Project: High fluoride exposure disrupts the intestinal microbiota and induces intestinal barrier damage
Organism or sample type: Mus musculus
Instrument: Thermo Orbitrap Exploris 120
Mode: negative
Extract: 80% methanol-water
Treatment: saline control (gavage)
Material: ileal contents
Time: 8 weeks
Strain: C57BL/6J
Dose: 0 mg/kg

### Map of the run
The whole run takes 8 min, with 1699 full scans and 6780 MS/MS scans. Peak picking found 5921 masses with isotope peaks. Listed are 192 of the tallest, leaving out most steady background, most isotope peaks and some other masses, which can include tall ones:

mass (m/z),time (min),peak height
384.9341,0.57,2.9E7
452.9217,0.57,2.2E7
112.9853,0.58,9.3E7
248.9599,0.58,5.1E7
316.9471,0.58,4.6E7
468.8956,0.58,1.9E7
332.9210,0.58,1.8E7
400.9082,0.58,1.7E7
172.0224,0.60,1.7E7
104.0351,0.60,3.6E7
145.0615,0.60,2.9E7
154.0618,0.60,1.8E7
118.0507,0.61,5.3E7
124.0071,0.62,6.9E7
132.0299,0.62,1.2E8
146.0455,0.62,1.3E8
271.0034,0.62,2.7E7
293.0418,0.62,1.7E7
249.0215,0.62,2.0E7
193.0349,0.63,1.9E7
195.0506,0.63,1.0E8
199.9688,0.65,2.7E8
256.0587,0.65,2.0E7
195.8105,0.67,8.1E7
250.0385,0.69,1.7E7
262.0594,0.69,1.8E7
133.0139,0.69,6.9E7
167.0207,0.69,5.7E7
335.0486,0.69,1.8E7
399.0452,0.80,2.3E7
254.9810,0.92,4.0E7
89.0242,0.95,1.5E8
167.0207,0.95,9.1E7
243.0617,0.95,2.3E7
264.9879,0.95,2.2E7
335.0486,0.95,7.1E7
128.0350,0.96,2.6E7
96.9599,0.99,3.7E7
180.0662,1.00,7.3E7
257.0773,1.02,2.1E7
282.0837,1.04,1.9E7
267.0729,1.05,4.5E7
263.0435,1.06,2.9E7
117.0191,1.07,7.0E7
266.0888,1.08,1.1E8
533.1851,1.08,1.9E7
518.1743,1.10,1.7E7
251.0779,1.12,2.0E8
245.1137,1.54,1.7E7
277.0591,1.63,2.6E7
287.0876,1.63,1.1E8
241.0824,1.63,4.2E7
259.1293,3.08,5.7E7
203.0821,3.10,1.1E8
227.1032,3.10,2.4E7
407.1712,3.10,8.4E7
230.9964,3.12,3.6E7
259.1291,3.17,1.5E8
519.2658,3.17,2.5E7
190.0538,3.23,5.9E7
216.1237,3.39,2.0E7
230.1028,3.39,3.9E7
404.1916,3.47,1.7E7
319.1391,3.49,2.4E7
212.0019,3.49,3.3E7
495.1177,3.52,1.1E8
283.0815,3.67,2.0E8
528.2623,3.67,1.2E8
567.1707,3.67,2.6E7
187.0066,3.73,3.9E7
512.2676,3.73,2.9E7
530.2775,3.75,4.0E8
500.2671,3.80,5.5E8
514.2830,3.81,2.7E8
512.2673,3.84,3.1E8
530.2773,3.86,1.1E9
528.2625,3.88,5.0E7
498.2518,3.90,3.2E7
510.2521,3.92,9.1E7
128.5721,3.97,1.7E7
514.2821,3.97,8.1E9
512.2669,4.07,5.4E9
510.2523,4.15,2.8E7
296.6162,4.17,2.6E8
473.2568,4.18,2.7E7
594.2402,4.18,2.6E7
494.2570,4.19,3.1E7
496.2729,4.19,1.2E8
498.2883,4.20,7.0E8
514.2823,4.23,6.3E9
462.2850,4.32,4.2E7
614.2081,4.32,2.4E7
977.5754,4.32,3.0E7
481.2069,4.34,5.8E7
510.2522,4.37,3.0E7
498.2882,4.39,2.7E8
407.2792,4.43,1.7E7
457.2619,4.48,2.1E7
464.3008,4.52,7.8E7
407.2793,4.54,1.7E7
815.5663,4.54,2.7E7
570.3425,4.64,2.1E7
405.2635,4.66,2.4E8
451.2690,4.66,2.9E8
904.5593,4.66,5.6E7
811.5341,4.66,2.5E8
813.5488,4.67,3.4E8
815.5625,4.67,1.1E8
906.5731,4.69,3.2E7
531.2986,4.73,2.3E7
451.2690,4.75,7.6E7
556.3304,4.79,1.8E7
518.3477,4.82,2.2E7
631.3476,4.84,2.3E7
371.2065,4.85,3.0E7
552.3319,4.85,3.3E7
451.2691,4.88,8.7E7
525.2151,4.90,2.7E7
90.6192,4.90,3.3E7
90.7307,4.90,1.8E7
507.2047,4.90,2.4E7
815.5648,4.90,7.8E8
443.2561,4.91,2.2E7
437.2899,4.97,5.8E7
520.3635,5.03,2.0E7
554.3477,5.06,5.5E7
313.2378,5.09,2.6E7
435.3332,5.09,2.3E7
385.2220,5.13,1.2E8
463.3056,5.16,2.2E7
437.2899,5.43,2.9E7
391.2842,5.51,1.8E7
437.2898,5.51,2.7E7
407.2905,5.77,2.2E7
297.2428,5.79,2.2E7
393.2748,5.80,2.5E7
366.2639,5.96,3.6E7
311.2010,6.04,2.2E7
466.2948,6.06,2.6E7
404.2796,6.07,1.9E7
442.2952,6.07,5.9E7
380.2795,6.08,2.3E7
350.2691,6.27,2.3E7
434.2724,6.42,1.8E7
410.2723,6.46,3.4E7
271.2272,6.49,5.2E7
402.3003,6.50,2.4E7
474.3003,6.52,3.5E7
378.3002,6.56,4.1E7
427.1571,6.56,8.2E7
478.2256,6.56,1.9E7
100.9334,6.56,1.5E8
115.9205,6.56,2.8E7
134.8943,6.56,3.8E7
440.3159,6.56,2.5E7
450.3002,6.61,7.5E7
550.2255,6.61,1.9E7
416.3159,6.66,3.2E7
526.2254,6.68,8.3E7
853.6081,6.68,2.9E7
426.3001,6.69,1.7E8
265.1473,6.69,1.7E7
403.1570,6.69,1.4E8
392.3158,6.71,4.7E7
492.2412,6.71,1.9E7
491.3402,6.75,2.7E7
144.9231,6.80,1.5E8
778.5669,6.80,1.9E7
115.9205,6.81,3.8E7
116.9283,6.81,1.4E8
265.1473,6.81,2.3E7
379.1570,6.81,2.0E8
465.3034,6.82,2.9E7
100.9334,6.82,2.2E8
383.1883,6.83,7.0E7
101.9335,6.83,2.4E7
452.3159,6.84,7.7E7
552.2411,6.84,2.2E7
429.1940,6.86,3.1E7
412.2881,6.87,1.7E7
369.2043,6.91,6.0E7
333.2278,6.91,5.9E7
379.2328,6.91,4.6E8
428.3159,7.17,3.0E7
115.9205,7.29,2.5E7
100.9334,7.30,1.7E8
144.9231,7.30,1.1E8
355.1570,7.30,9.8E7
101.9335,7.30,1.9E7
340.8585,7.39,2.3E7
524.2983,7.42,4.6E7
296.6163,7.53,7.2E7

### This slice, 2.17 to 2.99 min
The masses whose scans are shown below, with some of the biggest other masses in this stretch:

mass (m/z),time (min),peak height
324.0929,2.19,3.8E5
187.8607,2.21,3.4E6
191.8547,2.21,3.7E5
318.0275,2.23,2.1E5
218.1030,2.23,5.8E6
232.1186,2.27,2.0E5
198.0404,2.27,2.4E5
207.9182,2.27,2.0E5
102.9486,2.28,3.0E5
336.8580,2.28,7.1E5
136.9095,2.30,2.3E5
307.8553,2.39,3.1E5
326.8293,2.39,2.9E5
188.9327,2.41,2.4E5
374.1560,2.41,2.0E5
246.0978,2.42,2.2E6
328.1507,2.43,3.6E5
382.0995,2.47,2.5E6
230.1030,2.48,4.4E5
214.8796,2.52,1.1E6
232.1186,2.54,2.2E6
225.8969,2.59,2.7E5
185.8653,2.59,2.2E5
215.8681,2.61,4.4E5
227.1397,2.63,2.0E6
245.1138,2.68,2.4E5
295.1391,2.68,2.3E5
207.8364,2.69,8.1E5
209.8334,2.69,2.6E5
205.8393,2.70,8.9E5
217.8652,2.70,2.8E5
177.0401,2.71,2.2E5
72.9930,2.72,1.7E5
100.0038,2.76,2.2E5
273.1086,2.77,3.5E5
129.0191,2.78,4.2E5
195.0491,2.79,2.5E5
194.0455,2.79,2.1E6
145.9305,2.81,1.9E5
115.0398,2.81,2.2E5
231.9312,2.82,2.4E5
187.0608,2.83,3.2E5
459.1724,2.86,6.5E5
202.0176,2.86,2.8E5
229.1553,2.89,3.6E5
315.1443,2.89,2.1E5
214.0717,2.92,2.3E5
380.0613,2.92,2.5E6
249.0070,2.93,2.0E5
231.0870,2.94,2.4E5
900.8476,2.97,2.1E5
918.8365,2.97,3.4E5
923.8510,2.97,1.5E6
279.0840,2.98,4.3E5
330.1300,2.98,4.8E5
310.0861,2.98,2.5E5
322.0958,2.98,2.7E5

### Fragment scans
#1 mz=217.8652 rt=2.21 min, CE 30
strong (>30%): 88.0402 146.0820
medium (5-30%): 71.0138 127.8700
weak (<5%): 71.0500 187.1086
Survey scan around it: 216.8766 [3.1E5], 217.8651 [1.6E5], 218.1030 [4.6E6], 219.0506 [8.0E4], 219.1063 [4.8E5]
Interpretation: Reads as inorganic or metal-containing ion. A better scan would help confirm this. The spectrum may be mixed.

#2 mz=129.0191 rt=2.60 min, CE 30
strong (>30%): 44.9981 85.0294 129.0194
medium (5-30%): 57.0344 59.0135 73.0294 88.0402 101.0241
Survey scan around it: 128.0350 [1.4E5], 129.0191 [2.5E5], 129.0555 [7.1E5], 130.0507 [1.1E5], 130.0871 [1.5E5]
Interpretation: Likely formula C5H6O4 ([M-H]-, ion C5H5O4-).
Structure candidates for C5H6O4 [M-H]-, most likely first: Citraconic acid, CC(=CC(=O)O)C(=O)O (33%); 2-methyl-3,4-dioxobutanoic acid, CC(C(=O)O)C(=O)C=O (7%); O=C1CCC(C(=O)O)O1 (4%); 2,5-dioxopentanoic acid, O=CCCC(=O)C(=O)O (4%); not listed (52%)

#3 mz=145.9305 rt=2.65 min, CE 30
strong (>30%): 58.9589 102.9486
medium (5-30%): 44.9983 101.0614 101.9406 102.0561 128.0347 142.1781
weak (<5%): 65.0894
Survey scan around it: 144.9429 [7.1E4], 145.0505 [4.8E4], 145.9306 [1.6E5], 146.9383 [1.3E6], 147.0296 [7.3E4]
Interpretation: Reads as inorganic or metal-containing ion.

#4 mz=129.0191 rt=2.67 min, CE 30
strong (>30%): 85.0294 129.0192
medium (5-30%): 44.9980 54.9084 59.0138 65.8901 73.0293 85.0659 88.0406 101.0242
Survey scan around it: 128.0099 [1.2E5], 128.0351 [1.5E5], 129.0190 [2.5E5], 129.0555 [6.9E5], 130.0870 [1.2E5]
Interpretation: The ion is C5H5O4-. May be an in-source fragment.

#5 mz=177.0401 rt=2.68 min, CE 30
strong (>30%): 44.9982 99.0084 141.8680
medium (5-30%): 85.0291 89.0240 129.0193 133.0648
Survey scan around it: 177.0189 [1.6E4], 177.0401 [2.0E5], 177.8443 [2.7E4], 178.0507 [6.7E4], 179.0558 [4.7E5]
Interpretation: The ion is C6H9O6-.

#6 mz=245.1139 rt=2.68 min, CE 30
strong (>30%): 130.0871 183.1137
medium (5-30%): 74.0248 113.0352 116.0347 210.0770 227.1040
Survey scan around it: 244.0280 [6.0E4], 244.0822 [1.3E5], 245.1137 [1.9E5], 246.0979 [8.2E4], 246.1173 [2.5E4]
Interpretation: Likely formula C10H18N2O5 ([M-H]-, ion C10H17N2O5-).

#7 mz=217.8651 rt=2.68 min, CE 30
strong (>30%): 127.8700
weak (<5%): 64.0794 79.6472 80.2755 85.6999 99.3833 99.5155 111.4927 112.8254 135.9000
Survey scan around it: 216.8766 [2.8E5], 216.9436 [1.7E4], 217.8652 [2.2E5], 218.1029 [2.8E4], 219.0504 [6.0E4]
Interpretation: Reads as inorganic or metal-containing ion. A better scan would help confirm this.

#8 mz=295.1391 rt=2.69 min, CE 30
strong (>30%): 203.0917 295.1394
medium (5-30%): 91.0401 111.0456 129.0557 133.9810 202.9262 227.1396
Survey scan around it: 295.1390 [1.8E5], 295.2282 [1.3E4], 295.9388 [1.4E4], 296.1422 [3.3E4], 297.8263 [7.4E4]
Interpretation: Ion formula probably C12H23O8-.

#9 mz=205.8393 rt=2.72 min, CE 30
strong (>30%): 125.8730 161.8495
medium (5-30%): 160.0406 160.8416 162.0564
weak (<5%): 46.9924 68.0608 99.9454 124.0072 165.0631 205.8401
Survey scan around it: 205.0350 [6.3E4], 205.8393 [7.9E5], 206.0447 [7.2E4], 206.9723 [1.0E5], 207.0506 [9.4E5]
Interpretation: Reads as inorganic or metal-containing ion.

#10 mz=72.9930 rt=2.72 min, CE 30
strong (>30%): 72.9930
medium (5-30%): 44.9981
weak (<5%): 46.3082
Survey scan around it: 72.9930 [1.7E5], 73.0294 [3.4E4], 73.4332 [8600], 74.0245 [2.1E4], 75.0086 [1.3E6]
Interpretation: Neutral losses: CO to 44.9981. The ion is C2HO3-. A better scan would help confirm this.
Structure candidates for C2H2O3 [M-H]-, most likely first: glyoxylate, O=CC(=O)O (37%); not listed (63%)

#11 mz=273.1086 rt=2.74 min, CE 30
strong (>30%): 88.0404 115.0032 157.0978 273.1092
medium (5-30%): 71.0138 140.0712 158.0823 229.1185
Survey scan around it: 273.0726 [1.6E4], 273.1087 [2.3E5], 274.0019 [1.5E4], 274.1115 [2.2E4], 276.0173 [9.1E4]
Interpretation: The ion is C11H17N2O6-.

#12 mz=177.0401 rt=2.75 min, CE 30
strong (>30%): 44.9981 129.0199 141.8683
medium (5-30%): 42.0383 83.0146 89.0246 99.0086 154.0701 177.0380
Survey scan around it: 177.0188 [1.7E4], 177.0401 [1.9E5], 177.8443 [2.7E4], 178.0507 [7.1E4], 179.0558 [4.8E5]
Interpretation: The ion is C6H9O6-.

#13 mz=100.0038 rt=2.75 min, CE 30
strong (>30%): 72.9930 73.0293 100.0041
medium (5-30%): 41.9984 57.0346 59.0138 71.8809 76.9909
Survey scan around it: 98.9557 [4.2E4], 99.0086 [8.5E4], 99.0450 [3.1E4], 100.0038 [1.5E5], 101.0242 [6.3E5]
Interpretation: Likely formula C3H3NO3 ([M-H]-, ion C3H2NO3-).
Structure candidates for C3H3NO3 [M-H]-, most likely first: 2-cyano-2-hydroxyacetic acid, N#CC(O)C(=O)O (in silico) (15%); [C-]#[N+]C(O)C(=O)O (in silico) (5%); not listed (80%)

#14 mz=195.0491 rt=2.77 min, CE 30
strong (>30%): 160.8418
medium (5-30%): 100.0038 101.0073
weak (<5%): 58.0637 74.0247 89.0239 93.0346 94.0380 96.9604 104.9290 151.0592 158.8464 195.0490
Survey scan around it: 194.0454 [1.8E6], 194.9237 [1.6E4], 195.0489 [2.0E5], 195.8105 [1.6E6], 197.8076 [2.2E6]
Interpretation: Ion formula probably C9H8NO4-. What was isolated is the M+1 isotope of that ion. The spectrum may be mixed.

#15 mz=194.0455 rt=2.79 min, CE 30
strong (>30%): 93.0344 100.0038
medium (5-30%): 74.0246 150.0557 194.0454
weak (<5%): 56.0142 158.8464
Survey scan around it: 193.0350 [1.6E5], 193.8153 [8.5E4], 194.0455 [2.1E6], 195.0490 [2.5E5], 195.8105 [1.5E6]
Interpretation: [M-H]- of 4-Hydroxyhippuric acid (C9H9NO4); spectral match. O=C(O)CNC(=O)c1ccc(O)cc1

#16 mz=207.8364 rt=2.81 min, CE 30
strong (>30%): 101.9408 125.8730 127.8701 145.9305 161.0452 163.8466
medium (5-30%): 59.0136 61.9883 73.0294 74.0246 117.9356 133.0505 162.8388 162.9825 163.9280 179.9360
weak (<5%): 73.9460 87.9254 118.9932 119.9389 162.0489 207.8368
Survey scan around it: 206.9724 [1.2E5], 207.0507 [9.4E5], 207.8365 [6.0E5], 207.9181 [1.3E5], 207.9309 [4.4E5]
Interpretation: Reads as inorganic or metal-containing ion. The spectrum may be mixed.

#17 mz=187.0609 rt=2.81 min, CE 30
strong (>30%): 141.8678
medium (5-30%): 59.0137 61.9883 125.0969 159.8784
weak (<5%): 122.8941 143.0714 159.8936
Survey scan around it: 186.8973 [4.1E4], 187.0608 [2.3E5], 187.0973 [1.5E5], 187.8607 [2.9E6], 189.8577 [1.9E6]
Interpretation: Ion formula probably C8H11O5-. This spectrum alone may not be enough to confirm it. Some main peaks are unassigned, so the spectrum may be mixed. The spectrum may be mixed.

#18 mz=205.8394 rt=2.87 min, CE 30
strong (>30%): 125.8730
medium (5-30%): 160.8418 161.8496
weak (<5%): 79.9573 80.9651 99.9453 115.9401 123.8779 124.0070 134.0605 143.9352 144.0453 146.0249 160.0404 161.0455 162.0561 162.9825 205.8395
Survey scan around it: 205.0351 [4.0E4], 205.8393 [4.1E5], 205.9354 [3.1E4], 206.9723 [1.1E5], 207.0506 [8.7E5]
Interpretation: Reads as inorganic or metal-containing ion.

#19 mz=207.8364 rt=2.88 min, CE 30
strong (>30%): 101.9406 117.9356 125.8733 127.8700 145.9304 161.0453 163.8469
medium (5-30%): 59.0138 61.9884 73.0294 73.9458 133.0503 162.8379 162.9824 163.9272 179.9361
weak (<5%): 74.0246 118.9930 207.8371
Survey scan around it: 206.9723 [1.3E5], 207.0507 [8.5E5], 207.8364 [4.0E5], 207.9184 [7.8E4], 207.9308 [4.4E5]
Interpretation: Reads as inorganic or metal-containing ion. The spectrum may be mixed.

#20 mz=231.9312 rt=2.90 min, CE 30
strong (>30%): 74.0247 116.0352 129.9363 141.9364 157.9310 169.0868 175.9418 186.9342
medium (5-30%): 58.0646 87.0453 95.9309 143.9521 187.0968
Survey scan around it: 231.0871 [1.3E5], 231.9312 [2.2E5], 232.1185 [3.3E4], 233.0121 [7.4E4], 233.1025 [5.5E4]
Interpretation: Reads as inorganic or metal-containing ion.

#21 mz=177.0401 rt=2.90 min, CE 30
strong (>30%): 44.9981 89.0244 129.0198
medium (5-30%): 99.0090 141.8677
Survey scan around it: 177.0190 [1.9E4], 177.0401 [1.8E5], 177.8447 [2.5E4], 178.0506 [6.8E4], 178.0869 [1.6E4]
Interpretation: The ion is C6H9O6-.

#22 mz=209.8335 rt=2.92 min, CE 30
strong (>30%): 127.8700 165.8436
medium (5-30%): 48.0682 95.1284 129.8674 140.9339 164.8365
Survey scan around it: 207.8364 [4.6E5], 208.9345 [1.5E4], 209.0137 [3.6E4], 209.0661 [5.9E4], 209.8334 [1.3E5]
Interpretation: Reads as inorganic or metal-containing ion.

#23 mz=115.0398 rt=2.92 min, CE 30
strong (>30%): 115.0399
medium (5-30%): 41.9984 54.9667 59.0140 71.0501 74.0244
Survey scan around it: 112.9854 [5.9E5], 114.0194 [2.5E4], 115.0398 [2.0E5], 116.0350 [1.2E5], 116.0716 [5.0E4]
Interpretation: The ion is C5H7O3-.

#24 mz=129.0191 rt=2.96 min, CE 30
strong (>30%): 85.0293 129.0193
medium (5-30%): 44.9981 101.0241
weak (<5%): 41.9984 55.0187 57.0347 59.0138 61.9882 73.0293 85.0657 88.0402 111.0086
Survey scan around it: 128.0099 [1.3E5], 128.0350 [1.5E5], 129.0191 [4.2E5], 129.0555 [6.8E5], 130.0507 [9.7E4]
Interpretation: Likely formula C5H6O4 ([M-H]-, ion C5H5O4-).
Structure candidates for C5H6O4 [M-H]-, most likely first: Citraconic acid, CC(=CC(=O)O)C(=O)O (17%); 2-methyl-3,4-dioxobutanoic acid, CC(C(=O)O)C(=O)C=O (7%); O=C1CCC(C(=O)O)O1 (4%); 2,5-dioxopentanoic acid, O=CCCC(=O)C(=O)O (4%); not listed (68%)

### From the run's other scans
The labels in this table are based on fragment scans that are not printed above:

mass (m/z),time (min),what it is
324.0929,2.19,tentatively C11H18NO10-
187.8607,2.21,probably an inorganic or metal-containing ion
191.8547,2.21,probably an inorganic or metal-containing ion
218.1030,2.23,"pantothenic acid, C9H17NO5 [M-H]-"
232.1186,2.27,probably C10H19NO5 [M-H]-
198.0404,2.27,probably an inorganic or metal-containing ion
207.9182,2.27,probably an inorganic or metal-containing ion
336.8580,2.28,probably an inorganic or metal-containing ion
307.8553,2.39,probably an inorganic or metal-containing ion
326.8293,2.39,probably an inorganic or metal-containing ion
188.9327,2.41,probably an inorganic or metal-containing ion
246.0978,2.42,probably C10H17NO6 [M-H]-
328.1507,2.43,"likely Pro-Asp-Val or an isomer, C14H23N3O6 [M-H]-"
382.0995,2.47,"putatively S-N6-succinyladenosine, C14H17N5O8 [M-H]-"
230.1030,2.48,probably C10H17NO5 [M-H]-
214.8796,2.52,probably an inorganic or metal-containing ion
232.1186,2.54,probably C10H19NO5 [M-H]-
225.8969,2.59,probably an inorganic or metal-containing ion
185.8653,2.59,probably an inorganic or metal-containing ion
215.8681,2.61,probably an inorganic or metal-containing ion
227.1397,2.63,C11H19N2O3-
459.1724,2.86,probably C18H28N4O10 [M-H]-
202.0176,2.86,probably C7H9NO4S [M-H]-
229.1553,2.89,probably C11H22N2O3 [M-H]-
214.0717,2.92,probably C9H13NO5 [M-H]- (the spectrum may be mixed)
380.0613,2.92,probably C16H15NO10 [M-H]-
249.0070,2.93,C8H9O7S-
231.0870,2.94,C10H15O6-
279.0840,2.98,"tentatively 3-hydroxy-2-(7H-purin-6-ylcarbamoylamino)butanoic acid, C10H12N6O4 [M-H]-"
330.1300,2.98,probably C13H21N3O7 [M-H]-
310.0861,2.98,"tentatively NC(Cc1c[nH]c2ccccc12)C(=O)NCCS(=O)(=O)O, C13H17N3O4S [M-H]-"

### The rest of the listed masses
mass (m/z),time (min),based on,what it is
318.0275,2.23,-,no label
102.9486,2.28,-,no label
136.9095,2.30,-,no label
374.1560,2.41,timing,probably [M+HCOO]- of the molecule that gives 328.1507 (likely Pro-Asp-Val or an isomer)
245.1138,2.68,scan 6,probably C10H18N2O5 [M-H]-
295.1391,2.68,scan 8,tentatively C12H23O8-
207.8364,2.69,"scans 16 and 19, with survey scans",probably an isotope peak of 205.8393
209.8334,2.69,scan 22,probably an inorganic or metal-containing ion
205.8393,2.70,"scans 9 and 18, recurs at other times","probably an inorganic or metal-containing ion (perhaps background, or a peak's tail)"
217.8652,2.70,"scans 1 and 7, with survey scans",probably an isotope peak of 215.8681
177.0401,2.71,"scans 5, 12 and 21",C6H9O6-
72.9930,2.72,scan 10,probably C2HO3-
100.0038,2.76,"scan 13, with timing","C3H2NO3-, probably an in-source fragment of the molecule that gives 194.0455 (putatively 4-Hydroxyhippuric acid)"
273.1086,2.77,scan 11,C11H17N2O6-
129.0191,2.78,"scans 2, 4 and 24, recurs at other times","probably C5H6O4 [M-H]- (perhaps background, or a peak's tail)"
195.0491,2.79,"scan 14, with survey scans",probably an isotope peak of 194.0455
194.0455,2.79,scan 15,"putatively 4-Hydroxyhippuric acid, C9H9NO4 [M-H]-"
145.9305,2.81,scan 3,probably an inorganic or metal-containing ion
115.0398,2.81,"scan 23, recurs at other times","C5H7O3- (perhaps background, or a peak's tail)"
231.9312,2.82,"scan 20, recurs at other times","probably an inorganic or metal-containing ion (perhaps background, or a peak's tail)"
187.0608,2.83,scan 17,tentatively C8H11O5- (the spectrum may be mixed)
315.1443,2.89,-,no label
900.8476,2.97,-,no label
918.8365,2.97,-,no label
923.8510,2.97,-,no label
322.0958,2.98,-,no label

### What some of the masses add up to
- At 2.43 min, 2 masses probably come from one molecule, likely Pro-Asp-Val or an isomer (C14H23N3O6): 328.1507 [M-H]- and 374.1560 [M+HCOO]-.
- At 2.79 min, 2 masses probably come from one molecule, putatively 4-Hydroxyhippuric acid (C9H9NO4): 194.0455 [M-H]- and 100.0038 fragment.